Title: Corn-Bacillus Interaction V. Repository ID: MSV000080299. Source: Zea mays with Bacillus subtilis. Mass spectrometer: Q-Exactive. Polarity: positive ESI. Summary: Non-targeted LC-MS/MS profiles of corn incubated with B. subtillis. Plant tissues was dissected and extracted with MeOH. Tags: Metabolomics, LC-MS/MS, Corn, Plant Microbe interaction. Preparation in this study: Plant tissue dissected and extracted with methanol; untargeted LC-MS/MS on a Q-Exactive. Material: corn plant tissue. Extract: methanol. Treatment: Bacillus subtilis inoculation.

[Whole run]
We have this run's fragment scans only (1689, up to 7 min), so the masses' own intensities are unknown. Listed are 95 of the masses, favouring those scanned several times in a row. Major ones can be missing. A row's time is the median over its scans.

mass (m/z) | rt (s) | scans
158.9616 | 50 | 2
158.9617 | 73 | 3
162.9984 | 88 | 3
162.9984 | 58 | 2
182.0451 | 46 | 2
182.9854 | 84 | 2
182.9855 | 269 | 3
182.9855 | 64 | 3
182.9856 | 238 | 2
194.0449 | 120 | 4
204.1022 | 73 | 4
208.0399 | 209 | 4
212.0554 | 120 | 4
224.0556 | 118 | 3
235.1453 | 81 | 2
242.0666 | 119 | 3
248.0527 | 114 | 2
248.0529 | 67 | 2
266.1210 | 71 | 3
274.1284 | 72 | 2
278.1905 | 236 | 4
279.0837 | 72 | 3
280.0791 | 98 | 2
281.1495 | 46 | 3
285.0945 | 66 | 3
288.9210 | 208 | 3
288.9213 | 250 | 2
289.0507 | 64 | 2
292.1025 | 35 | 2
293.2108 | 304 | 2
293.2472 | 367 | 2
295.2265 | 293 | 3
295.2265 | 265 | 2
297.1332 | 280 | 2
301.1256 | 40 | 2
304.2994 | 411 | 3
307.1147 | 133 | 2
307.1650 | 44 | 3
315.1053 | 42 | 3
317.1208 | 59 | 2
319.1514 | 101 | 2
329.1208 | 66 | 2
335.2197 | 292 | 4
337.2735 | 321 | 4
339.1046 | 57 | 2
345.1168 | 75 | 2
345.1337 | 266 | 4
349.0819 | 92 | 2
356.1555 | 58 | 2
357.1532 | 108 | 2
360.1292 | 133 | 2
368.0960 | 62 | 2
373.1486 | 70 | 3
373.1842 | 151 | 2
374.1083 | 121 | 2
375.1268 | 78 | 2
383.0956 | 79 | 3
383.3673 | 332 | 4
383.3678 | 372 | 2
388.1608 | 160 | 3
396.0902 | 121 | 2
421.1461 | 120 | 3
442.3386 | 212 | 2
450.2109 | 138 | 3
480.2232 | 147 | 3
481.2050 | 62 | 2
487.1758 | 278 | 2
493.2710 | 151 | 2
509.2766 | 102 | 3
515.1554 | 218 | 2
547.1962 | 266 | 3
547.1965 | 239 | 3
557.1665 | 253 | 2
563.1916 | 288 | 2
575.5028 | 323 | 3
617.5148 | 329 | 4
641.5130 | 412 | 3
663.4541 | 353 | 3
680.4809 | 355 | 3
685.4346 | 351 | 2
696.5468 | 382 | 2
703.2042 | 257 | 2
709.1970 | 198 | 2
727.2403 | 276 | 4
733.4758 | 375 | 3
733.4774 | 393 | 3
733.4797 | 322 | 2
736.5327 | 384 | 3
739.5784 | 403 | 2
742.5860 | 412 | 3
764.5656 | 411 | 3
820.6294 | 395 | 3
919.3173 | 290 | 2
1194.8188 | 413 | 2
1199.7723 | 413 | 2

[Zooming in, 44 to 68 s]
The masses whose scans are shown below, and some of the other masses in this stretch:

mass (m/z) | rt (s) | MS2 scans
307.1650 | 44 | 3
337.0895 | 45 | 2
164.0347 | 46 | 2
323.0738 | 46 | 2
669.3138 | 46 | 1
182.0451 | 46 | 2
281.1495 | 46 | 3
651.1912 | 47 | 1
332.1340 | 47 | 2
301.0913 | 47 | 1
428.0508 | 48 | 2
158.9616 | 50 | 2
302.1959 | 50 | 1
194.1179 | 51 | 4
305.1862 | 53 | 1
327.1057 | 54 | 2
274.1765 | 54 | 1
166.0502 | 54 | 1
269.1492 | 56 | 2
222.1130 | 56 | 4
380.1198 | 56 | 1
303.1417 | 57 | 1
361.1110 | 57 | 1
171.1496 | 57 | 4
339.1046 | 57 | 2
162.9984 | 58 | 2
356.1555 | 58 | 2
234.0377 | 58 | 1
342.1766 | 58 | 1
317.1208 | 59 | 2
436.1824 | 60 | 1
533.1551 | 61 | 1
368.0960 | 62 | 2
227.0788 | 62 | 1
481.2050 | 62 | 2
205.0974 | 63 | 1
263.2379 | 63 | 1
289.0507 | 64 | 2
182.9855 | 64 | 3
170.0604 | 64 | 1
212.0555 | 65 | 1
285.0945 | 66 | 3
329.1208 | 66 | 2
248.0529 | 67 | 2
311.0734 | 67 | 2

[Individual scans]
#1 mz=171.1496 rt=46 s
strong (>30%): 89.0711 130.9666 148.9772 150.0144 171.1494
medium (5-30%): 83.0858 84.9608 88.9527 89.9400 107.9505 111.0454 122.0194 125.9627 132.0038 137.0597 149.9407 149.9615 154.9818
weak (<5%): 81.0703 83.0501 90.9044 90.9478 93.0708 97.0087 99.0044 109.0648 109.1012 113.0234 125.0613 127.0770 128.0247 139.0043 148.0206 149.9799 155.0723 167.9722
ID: Tentative composition C9H19N2O+. Some main peaks are unassigned, so the spectrum may be mixed.

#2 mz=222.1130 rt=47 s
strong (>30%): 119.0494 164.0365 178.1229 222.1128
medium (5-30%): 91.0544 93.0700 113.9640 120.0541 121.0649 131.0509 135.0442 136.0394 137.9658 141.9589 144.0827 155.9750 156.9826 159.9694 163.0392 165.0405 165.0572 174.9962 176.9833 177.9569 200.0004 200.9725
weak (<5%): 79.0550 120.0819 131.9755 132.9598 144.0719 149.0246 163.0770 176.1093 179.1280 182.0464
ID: Composition C12H16NO3+; not identified further.

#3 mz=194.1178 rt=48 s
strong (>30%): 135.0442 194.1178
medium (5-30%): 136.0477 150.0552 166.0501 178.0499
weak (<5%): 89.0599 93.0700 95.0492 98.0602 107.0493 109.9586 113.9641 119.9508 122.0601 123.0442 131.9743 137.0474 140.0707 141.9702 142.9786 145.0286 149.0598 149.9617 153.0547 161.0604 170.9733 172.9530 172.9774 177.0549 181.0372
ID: Likely formula C11H15NO2 ([M+H]+, ion C11H16NO2+).
Peak assignments:
  194.1178 C11H16NO2+ precursor
  150.0552 C8H8NO2+ (loss of C3H8)
  135.0442 C8H7O2+ (loss of C3H9N)
  107.0493 C7H7O+ (loss of C4H9NO)

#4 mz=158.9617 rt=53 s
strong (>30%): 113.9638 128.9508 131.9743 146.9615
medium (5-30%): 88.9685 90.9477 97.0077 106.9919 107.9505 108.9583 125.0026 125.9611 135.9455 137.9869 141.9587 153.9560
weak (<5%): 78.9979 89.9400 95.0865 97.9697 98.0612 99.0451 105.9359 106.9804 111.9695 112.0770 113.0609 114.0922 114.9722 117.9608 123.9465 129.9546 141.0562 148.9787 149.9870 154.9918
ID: Reads as salt cluster ion.

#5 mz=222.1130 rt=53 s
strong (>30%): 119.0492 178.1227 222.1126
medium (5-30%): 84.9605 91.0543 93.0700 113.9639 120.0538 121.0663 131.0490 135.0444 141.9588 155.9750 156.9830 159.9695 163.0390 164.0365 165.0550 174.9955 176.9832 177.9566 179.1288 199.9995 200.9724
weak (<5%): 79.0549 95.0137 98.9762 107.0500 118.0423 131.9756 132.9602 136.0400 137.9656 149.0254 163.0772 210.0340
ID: Composition C12H16NO3+; not identified further.

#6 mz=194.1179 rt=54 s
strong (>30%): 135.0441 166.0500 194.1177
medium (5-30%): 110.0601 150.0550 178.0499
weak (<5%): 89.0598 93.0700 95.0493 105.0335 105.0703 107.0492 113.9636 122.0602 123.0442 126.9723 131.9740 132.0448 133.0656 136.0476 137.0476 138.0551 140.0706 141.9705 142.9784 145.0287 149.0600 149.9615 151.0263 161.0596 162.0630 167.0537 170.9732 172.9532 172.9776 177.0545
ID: Likely formula C11H15NO2 ([M+H]+, ion C11H16NO2+).
Peak assignments:
  194.1177 C11H16NO2+ precursor
  150.0550 C8H8NO2+ (loss of C3H8)
  138.0551 C7H8NO2+ (loss of C4H8)
  135.0441 C8H7O2+ (loss of C3H9N)
  110.0601 C6H8NO+ (loss of C5H8O)
  107.0492 C7H7O+ (loss of C4H9NO)
  95.0493 C6H7O+ (loss of C5H9NO)

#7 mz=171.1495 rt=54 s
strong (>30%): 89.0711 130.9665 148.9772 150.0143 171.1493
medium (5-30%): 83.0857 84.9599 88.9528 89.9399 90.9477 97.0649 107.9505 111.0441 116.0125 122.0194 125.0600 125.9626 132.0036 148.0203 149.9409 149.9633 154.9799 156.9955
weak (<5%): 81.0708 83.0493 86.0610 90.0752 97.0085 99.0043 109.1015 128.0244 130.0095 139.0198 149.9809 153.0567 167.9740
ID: Tentative composition C9H19N2O+. A better scan would help confirm this. Some main peaks are unassigned, so the spectrum may be mixed.

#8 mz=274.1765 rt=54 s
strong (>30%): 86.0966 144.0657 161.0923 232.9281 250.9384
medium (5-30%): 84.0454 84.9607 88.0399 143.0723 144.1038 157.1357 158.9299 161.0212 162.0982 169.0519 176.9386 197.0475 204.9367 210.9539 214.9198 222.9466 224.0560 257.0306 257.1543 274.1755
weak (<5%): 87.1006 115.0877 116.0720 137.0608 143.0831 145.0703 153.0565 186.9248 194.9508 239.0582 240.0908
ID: Likely formula C12H23N3O4 ([M+H]+, ion C12H24N3O4+). Likely class: Carboxylic acids and derivatives.
Peak assignments:
  274.1755 C12H24N3O4+ precursor
  161.0923 C6H13N2O3+
  144.0657 C6H10NO3+
  88.0399 C3H6NO2+
  86.0966 C5H12N+
  84.0454 C4H6NO+

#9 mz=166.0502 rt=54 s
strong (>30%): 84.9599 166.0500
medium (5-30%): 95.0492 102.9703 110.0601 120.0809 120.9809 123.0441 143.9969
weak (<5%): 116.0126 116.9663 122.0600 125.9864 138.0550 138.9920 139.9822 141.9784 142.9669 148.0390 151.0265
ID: Likely calcium adduct ion: CaC2H12N3O3+.

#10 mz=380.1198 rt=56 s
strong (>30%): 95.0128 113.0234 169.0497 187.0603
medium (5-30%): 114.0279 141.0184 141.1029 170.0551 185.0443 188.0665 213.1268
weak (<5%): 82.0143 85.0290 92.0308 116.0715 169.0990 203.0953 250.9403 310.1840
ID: Likely formula C14H18O11 ([M+NH4]+, ion C14H22NO11+). Likely class: Organooxygen compounds.
Peak assignments:
  187.0603 C8H11O5+
  185.0443 C8H9O5+
  169.0497 C8H9O4+
  141.0184 C6H5O4+
  113.0234 C5H5O3+
  95.0128 C5H3O2+
Candidates for C14H18O11 [M+NH4]+, with the chance of each:
  O=C(OCC(CO)OC1OC(C(=O)O)C(O)C(O)C1O)c1ccco1 (in silico) (9%)
  O=C(OCC(O)COC1OC(C(=O)O)C(O)C(O)C1O)c1ccco1 (in silico) (5%)
  other (86%)

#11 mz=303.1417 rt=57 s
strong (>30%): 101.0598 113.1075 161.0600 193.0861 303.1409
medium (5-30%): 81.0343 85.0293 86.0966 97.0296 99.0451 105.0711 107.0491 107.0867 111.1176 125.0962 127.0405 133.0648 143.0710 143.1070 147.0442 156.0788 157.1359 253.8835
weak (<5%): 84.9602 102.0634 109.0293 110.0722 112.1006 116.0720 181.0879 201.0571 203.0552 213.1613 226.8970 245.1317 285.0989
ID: Small ions: 143.1070 C8H15O2+, 125.0962 C8H13O+, 113.1075 C6H13N2+, 111.1176 C8H15+, 101.0598 C5H9O2+, 86.0966 C5H12N+, 85.0293 C4H5O2+, 81.0343 C5H5O+. Possible markers: 86.0966 (leucine or isoleucine immonium).

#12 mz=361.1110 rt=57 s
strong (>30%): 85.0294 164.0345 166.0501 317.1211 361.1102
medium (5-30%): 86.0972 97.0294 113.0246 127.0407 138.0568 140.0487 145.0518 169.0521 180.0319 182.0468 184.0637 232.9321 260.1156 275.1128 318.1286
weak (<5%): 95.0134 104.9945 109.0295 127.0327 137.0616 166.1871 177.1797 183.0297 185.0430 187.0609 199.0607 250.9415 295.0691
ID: Tentative composition C13H22NaO10+. A better scan would help confirm this. Some main peaks are unassigned, so the spectrum may be mixed.

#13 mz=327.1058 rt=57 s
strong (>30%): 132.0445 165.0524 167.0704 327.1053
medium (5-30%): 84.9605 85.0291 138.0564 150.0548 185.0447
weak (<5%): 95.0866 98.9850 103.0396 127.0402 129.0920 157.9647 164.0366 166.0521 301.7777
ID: Likely formula C13H20O8 ([M+Na]+, ion C13H20NaO8+).

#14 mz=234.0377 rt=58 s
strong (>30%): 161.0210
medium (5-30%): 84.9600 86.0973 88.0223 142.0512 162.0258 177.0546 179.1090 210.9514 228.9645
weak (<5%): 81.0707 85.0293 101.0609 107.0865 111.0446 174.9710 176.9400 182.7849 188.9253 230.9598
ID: Composition C9H9NNaO5+; not identified further. Another ion of the same compound would help confirm this. Some main peaks are unassigned, so the spectrum may be mixed.

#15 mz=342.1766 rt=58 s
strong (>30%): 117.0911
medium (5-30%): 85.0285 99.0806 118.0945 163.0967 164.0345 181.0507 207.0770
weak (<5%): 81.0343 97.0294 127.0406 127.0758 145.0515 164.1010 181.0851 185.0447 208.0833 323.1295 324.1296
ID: Likely formula C13H24O9 ([M+NH4]+, ion C13H28NO9+).
Peak assignments:
  164.0345 C8H6NO3+
  163.0967 C7H15O4+
  127.0758 C7H11O2+
  117.0911 C6H13O2+
  99.0806 C6H11O+
  85.0285 C4H5O2+

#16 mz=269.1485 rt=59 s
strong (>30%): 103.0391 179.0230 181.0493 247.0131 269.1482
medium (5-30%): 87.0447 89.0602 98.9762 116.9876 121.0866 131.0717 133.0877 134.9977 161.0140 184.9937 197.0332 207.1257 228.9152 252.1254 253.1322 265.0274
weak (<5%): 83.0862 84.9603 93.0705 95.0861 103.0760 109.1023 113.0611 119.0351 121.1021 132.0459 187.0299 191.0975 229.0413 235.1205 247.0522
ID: Tentative composition C13H21N2O4+. A better scan would help confirm this.

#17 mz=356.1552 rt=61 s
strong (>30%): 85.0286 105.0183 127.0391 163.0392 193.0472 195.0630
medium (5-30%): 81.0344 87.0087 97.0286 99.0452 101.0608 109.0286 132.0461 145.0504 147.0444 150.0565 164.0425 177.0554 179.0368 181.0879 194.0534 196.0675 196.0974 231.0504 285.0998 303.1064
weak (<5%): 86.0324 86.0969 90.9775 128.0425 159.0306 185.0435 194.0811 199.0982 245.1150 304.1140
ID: Composition C13H26NO10+; not identified further. Possibly formed in the source.
Peak assignments:
  303.1064 C13H19O8+ (loss of 2 H2O + NH3)
  196.0974 C10H14NO3+
  194.0811 C10H12NO3+
  177.0554 C10H9O3+
  163.0392 C9H7O3+
  147.0444 C9H7O2+
  145.0504 C6H9O4+
  127.0391 C6H7O3+
  109.0286 C6H5O2+
  105.0183 C3H5O4+
  101.0608 C5H9O2+
  97.0286 C5H5O2+
  85.0286 C4H5O2+
  81.0344 C5H5O+

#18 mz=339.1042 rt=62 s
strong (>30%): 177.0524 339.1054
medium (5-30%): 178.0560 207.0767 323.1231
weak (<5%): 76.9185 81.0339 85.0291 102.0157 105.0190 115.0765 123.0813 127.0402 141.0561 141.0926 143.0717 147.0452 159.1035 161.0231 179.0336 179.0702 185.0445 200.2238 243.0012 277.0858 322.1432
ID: Likely formula C14H20O8 ([M+Na]+, ion C14H20NaO8+). A better scan would help confirm this.
Peak assignments:
  339.1054 C14H20NaO8+ precursor
  185.0445 C8H9O5+
  177.0524 C8H10NaO3+
  123.0813 C8H11O+

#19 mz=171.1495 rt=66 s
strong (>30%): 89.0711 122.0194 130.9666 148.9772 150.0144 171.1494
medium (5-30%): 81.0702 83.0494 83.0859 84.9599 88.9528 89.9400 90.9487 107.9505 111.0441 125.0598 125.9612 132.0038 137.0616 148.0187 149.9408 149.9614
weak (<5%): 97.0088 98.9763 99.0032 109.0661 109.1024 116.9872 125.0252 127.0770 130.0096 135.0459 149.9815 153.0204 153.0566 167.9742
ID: Tentative composition C9H19N2O+. A better scan would help confirm this. Some main peaks are unassigned, so the spectrum may be mixed.

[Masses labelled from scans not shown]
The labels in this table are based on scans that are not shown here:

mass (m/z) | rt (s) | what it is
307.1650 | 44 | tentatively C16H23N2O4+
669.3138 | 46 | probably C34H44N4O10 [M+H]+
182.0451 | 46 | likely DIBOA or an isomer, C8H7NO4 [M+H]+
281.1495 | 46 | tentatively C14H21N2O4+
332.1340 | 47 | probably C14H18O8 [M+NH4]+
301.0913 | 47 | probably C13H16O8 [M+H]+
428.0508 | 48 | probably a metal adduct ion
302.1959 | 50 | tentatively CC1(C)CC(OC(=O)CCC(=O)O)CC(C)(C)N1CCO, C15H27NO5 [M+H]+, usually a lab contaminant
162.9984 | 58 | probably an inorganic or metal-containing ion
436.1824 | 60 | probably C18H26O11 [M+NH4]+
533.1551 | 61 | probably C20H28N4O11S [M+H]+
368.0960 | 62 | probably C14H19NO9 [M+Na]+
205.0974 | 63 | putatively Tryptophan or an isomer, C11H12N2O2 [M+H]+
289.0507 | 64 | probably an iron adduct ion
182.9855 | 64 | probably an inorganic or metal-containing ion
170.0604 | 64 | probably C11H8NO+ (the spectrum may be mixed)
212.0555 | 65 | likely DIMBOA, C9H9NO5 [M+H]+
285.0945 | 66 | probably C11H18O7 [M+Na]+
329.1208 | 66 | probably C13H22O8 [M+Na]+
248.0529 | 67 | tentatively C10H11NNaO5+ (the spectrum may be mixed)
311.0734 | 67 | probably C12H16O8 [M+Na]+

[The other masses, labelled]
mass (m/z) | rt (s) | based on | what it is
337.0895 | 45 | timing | probably [M+Na]+ of the molecule that gives 332.1340 (C14H18O8)
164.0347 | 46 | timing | probably [M+H-H2O]+ of the molecule that gives 182.0451 (likely DIBOA or an isomer)
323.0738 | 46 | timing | probably [M+Na]+ of the molecule that gives 301.0913 (C13H16O8)
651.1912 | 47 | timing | probably [2M+Na]+ of the molecule that gives 332.1340 (C14H18O8)
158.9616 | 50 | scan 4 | probably a salt cluster ion
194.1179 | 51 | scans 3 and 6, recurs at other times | probably C11H15NO2 [M+H]+ (perhaps background, or a peak's tail)
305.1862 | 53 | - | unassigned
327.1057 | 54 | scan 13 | probably C13H20O8 [M+Na]+
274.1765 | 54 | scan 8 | probably C12H23N3O4 [M+H]+
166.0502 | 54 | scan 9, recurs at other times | probably a calcium adduct ion (perhaps background, or a peak's tail)
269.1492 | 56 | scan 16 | tentatively C13H21N2O4+
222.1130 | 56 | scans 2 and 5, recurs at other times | probably C12H16NO3+ (perhaps background, or a peak's tail)
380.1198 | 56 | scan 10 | probably C14H18O11 [M+NH4]+
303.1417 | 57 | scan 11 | unassigned
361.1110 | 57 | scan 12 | tentatively C13H22NaO10+ (the spectrum may be mixed)
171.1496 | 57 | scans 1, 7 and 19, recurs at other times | tentatively C9H19N2O+ (the spectrum may be mixed) (perhaps background, or a peak's tail)
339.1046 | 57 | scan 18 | probably C14H20O8 [M+Na]+
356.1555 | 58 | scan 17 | C13H26NO10+
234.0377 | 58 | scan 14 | probably C9H9NNaO5+ (the spectrum may be mixed)
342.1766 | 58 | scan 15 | probably C13H24O9 [M+NH4]+
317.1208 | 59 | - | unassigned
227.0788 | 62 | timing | probably [M+Na]+ of the molecule that gives 205.0974 (putatively Tryptophan or an isomer)
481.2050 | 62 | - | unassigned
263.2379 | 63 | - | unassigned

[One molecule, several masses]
- At 46 s, 2 masses probably come from one molecule, likely DIBOA or an isomer (C8H7NO4): 182.0451 [M+H]+ and 164.0347 [M+H-H2O]+.
- At 47 s, 3 masses probably come from one molecule, C14H18O8: 332.1340 [M+NH4]+, 337.0895 [M+Na]+ and 651.1912 [2M+Na]+.
- At 47 s, 2 masses probably come from one molecule, C13H16O8: 301.0913 [M+H]+ and 323.0738 [M+Na]+.
- At 63 s, 2 masses probably come from one molecule, putatively Tryptophan or an isomer (C11H12N2O2): 205.0974 [M+H]+ and 227.0788 [M+Na]+.